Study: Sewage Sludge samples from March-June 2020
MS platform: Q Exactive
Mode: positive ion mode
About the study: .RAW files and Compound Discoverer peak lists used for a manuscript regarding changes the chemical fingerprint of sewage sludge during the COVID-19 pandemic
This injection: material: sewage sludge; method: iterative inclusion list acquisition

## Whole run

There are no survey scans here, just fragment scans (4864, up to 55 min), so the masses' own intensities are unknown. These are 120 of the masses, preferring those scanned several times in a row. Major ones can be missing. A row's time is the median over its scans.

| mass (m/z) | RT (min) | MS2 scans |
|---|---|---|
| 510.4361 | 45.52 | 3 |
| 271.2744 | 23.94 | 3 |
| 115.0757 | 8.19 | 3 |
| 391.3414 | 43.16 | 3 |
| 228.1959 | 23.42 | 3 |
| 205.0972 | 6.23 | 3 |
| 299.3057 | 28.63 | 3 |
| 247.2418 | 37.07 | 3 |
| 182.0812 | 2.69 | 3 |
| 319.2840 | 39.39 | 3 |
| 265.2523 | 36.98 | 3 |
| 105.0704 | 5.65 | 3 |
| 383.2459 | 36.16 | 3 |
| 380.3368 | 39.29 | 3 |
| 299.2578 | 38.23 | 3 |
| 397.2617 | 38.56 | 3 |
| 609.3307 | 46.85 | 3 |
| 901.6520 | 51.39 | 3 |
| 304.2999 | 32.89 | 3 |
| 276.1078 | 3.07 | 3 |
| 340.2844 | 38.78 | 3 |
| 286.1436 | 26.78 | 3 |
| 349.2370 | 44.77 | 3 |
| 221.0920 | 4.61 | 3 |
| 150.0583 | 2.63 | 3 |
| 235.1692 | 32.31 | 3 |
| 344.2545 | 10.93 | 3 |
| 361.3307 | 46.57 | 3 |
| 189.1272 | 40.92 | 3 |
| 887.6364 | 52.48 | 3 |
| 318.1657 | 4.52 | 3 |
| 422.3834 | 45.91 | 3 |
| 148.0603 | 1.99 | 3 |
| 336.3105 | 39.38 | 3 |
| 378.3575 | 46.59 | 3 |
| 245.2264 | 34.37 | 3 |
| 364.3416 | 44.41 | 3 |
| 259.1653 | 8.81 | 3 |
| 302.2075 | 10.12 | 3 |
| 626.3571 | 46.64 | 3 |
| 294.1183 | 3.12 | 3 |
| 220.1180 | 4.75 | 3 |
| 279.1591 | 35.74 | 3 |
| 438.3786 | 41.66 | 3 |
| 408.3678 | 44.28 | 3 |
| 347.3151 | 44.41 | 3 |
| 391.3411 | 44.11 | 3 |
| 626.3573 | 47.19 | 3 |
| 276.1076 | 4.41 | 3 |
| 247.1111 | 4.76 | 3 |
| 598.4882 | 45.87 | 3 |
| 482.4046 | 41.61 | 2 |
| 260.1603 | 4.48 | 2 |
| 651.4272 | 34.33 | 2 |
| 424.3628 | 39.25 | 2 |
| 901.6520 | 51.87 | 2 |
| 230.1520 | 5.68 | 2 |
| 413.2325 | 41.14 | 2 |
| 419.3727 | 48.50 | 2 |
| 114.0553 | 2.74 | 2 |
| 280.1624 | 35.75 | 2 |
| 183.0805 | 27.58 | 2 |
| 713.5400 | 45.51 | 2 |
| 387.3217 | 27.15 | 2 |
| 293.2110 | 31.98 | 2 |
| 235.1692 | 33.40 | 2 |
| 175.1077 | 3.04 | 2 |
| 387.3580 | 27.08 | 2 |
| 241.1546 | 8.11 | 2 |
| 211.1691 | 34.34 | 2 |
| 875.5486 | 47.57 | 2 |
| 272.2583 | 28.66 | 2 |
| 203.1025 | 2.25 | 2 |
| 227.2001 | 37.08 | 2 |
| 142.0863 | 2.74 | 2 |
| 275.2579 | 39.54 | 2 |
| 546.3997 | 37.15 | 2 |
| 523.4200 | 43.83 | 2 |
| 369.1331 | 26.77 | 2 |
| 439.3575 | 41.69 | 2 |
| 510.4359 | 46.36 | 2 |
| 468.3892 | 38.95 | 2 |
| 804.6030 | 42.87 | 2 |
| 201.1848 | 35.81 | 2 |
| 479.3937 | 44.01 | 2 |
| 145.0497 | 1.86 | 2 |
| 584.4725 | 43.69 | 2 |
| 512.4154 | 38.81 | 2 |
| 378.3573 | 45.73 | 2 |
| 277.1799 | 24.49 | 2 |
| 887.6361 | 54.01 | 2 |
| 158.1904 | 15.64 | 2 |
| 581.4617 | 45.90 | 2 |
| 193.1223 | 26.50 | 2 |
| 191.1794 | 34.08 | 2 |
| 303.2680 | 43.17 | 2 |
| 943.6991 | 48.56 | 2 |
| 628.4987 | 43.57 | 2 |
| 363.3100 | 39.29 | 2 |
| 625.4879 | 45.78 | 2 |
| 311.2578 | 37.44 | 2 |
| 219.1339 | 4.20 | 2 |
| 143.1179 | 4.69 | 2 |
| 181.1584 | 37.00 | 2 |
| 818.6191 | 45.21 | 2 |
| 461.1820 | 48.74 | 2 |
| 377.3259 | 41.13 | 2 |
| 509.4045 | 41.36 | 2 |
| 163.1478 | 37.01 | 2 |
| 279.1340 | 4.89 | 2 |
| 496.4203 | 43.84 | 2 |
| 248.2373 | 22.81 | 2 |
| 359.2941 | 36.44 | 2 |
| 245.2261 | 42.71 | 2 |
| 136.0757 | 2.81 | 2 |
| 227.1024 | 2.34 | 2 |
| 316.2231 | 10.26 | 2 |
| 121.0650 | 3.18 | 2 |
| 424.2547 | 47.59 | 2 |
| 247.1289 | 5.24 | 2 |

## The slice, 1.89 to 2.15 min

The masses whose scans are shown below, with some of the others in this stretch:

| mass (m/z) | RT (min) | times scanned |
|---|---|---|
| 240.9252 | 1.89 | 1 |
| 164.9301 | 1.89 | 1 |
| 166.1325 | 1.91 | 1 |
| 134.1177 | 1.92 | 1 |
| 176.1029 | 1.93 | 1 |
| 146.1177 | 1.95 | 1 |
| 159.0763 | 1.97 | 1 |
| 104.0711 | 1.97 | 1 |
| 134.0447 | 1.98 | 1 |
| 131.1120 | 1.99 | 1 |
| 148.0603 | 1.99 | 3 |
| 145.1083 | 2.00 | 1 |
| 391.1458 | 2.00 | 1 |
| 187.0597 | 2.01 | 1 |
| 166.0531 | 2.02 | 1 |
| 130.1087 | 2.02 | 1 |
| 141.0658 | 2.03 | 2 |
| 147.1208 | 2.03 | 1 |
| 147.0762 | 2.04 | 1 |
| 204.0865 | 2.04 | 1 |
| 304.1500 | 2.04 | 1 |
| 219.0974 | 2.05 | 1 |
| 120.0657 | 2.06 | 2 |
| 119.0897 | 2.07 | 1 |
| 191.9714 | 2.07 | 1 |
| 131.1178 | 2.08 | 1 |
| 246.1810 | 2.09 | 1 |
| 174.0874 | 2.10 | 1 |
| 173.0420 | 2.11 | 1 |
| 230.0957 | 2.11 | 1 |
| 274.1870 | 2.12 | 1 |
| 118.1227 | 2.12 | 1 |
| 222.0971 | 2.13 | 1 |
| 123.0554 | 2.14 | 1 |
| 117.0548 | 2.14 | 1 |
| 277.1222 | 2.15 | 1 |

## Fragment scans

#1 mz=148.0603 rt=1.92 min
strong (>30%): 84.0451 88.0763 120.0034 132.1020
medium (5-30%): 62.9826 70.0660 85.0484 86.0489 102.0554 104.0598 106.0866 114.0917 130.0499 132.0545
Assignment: Likely formula C5H9NO4 ([M+H]+, ion C5H10NO4+). Much of the strong signal is not assigned to this ion.

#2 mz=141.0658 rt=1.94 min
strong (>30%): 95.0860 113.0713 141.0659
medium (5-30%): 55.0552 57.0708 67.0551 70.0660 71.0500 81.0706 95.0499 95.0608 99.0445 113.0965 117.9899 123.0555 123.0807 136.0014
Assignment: Likely formula C6H8N2O2 ([M+H]+, ion C6H9N2O2+).

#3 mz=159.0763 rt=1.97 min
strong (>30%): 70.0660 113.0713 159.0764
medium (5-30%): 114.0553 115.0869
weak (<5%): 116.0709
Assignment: Likely formula C6H10N2O3 ([M+H]+, ion C6H11N2O3+). Class: Carboxylic acids and derivatives.
Assigned peaks: m/z 70.0660 C4H8N+ (loss of C2H3NO3); m/z 113.0713 C5H9N2O+ (loss of CH2O2); m/z 114.0553 C5H8NO2+ (loss of CH3NO); m/z 115.0869 C5H11N2O+ (loss of CO2); m/z 116.0709 C5H10NO2+ (loss of HNCO); m/z 159.0764 precursor
Structure candidates for C6H10N2O3 [M+H]+, most likely first: NC(CCCN=C=O)C(=O)O (in silico): 9%; 2-oxo-1,3-diazepane-4-carboxylic acid, O=C1NCCCC(C(=O)O)N1: 7%; none of these: 84%

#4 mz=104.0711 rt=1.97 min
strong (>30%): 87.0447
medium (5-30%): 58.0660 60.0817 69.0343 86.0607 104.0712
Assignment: Mass differences fit NH3 to 87.0447, H2O to 86.0607, H2O + NH3 to 69.0343, CO2 to 60.0817. Small ions: 87.0447 C4H7O2+, 86.0607 C4H8NO+. Formula: undetermined. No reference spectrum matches.

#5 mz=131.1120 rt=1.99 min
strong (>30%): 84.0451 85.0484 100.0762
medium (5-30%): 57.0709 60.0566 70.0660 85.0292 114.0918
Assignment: Composition C4H12N5+; not identified further. The selected precursor is its M+1 isotope peak.

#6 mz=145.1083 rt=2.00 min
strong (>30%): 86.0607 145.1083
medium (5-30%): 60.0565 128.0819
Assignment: [M+H]+ of C5H12N4O, probably 4-guanidinobutanamide, NC(=O)CCCN=C(N)N. Class: Carboxylic acids and derivatives.
Assigned peaks: m/z 86.0607 C4H8NO+ (piece *CCCC(N)=O); m/z 128.0819 C5H10N3O+ (loss of NH3); m/z 145.1083 precursor
Structure candidates for C5H12N4O [M+H]+, most likely first: 4-guanidinobutanamide, NC(=O)CCCN=C(N)N: 85%; 4-(hydrazinylmethylideneamino)butanamide, NN=CNCCCC(N)=O: 4%; none of these: 11%

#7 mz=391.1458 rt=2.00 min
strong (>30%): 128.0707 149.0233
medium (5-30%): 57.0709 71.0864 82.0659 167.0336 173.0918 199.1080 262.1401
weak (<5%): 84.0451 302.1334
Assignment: Small ions: 128.0707 C6H10NO2+, 82.0659 C5H8N+. Formula: undetermined. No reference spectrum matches.

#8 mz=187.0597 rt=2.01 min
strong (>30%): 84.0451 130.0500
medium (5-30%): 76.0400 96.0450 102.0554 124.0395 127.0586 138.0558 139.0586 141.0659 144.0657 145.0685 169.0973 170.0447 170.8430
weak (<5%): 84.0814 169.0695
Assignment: Ion formula probably C8H11O5+. This ion alone may not settle the call. Much of the strong signal is not assigned to this ion.

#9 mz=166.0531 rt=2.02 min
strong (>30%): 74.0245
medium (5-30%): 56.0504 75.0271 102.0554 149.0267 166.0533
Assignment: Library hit: Methionine sulfoxide; C5H11NO3S; [M+H]+; C(CC(N)C(=O)O)S(C)=O.
Assigned peaks: m/z 56.0504 C3H6N+; m/z 74.0245 C2H4NO2+ (loss of C3H8OS); m/z 102.0554 C4H8NO2+ (piece *CCC(N)C(=O)O); m/z 149.0267 C5H9O3S+ (loss of NH3); m/z 166.0533 precursor

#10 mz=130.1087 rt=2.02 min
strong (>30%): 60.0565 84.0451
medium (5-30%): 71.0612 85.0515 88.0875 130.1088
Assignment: Likely formula C4H11N5 ([M+H]+, ion C4H12N5+). Much of the strong signal is not assigned to this ion.

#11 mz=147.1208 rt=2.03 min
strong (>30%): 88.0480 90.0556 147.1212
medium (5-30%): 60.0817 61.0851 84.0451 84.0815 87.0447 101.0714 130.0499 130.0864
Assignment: Composition C7H16NO2+; not identified further. The selected precursor is its M+1 isotope peak.

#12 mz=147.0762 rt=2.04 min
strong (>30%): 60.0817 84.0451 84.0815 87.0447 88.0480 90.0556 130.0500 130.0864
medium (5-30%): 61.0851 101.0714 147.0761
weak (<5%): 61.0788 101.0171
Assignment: Likely formula C5H10N2O3 ([M+H]+, ion C5H11N2O3+). Class: Carboxylic acids and derivatives.
Assigned peaks: m/z 60.0817 C3H10N+ (loss of C2HNO3); m/z 84.0451 C4H6NO+ (loss of CH5NO2); m/z 87.0447 C4H7O2+ (loss of CH4N2O); m/z 90.0556 C3H8NO2+ (loss of C2H3NO); m/z 101.0714 C4H9N2O+ (loss of CH2O2); m/z 130.0500 C5H8NO3+ (loss of NH3); m/z 147.0761 precursor
Structure candidates for C5H10N2O3 [M+H]+, most likely first: Glycyl-Alanine, CC(NC(=O)CN)C(=O)O: 18%; Glutamine, NC(=O)CCC(N)C(=O)O: 6%; none of these: 76%

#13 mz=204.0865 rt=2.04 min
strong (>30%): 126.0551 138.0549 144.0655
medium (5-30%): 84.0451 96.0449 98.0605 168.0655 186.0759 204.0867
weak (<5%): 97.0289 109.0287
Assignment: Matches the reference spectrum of N-acetylglucosamine. Formula C8H15NO6, ion [M+H-H2O]+, structure C(O)C1OC(O)C(N=C(C)O)C(O)C1O. Could also be N-Acetyl-D-Mannosamine (CC(=O)NC(C=O)C(O)C(O)C(O)CO).
Assigned peaks: m/z 84.0451 C4H6NO+; m/z 96.0449 C5H6NO+; m/z 97.0289 C5H5O2+; m/z 98.0605 C5H8NO+; m/z 109.0287 C6H5O2+; m/z 126.0551 C6H8NO2+ (loss of C2H6O3); m/z 138.0549 C7H8NO2+; m/z 144.0655 C6H10NO3+ (loss of C2H4O2); m/z 168.0655 C8H10NO3+ (loss of 2 H2O); m/z 186.0759 C8H12NO4+ (loss of H2O); m/z 204.0867 precursor

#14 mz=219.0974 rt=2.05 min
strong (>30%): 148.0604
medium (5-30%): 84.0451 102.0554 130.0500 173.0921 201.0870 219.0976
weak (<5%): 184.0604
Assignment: Likely Alanine glutamate, CC(N)C(=O)NC(CCC(=O)O)C(=O)O or a close isomer (C8H14N2O5, [M+H]+). Class: Carboxylic acids and derivatives.
Assigned peaks: m/z 84.0451 C4H6NO+; m/z 102.0554 C4H8NO2+; m/z 130.0500 C5H8NO3+ (loss of C3H7NO2); m/z 148.0604 C5H10NO4+ (loss of C3H5NO); m/z 173.0921 C7H13N2O3+ (loss of CH2O2); m/z 184.0604 C8H10NO4+ (loss of H2O + NH3); m/z 201.0870 C8H13N2O4+ (loss of H2O); m/z 219.0976 precursor

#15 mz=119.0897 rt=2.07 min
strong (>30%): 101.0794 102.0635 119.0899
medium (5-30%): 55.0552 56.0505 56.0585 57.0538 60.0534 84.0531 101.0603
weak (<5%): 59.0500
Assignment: Mass differences fit NH3 to 102.0635, H2O to 101.0794, H2O + NH3 to 84.0531. Formula: undetermined. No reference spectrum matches.

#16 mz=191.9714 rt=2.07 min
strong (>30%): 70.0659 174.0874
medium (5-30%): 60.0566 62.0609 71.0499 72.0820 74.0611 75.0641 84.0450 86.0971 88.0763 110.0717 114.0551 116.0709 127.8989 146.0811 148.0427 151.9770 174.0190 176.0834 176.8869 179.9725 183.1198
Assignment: Formula: undetermined. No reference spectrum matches.

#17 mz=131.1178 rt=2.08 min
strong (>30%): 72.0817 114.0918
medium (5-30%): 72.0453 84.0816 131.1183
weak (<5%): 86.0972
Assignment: N-acetylputrescine, CC(=O)NCCCCN; C6H14N2O, [M+H]+. No standard was run. Class: Carboximidic acids and derivatives.
Assigned peaks: m/z 72.0453 C3H6NO+ (loss of C3H9N); m/z 72.0817 C4H10N+ (piece *CCCCN); m/z 84.0816 C5H10N+ (loss of CH5NO); m/z 86.0972 C5H12N+ (loss of CH3NO); m/z 114.0918 C6H12NO+ (loss of NH3); m/z 131.1183 precursor
Structure candidates for C6H14N2O [M+H]+, most likely first: N-acetylputrescine, CC(=O)NCCCCN: 98%; none of these: 2%

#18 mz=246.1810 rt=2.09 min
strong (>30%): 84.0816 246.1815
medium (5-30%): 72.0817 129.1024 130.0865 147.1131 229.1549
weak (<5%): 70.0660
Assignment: Likely formula C11H23N3O3 ([M+H]+, ion C11H24N3O3+). Class: Carboxylic acids and derivatives.
Assigned peaks: m/z 70.0660 C4H8N+; m/z 72.0817 C4H10N+; m/z 84.0816 C5H10N+; m/z 129.1024 C6H13N2O+; m/z 130.0865 C6H12NO2+; m/z 147.1131 C6H15N2O2+ (loss of C5H9NO); m/z 229.1549 C11H21N2O3+ (loss of NH3); m/z 246.1815 precursor

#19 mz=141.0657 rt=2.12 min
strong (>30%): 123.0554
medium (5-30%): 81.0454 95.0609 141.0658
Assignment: [M+H]+ of C6H8N2O2; best candidate, uncertain: imidazole propionate, O=C(O)CCc1c[nH]cn1. Class: Azoles.
Assigned peaks: m/z 81.0454 C4H5N2+ (loss of C2H4O2); m/z 95.0609 C5H7N2+ (loss of CH2O2); m/z 123.0554 C6H7N2O+ (loss of H2O); m/z 141.0658 precursor
Structure candidates for C6H8N2O2 [M+H]+, most likely first: imidazole propionate, O=C(O)CCc1c[nH]cn1: 53%; 2-(1,2-dihydropyrazin-2-yl)acetic acid, O=C(O)CC1C=NC=CN1: 5%; none of these: 42%

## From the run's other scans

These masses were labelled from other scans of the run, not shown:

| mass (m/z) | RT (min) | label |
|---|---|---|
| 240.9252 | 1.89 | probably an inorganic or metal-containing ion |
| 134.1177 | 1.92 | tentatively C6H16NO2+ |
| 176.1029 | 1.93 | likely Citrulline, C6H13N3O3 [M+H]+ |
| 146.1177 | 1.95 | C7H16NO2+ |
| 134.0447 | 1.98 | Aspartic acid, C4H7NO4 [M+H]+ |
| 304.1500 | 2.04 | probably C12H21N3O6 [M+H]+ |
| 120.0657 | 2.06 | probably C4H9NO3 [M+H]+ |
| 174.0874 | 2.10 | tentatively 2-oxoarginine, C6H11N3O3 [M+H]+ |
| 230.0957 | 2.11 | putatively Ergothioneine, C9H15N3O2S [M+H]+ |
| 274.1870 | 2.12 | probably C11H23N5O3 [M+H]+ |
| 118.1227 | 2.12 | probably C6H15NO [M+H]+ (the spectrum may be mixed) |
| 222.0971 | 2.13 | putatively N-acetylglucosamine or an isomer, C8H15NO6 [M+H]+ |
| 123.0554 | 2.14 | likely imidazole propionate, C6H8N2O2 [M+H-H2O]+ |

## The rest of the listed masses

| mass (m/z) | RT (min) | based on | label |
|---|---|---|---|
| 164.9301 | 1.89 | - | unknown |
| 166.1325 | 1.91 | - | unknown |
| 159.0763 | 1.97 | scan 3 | probably C6H10N2O3 [M+H]+ |
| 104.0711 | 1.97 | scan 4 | unknown |
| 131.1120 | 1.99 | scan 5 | perhaps an isotope peak of C4H12N5+ |
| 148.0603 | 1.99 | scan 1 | probably C5H9NO4 [M+H]+ (the spectrum may be mixed) |
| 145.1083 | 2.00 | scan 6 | likely 4-guanidinobutanamide, C5H12N4O [M+H]+ |
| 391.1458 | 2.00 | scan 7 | unknown |
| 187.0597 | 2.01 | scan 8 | tentatively C8H11O5+ (the spectrum may be mixed) |
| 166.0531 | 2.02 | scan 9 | putatively Methionine sulfoxide, C5H11NO3S [M+H]+ |
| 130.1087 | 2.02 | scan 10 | probably C4H11N5 [M+H]+ (the spectrum may be mixed) |
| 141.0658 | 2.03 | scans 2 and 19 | tentatively imidazole propionate, C6H8N2O2 [M+H]+ |
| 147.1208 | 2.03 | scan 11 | perhaps an isotope peak of C7H16NO2+ |
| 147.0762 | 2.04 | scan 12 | probably C5H10N2O3 [M+H]+ |
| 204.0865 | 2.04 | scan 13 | putatively N-acetylglucosamine or an isomer, C8H15NO6 [M+H-H2O]+ |
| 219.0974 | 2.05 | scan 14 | likely Alanine glutamate or an isomer, C8H14N2O5 [M+H]+ |
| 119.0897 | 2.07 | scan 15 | unknown |
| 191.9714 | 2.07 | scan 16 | unknown |
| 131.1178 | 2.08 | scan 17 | N-acetylputrescine, C6H14N2O [M+H]+ |
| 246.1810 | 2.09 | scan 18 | probably C11H23N3O3 [M+H]+ |
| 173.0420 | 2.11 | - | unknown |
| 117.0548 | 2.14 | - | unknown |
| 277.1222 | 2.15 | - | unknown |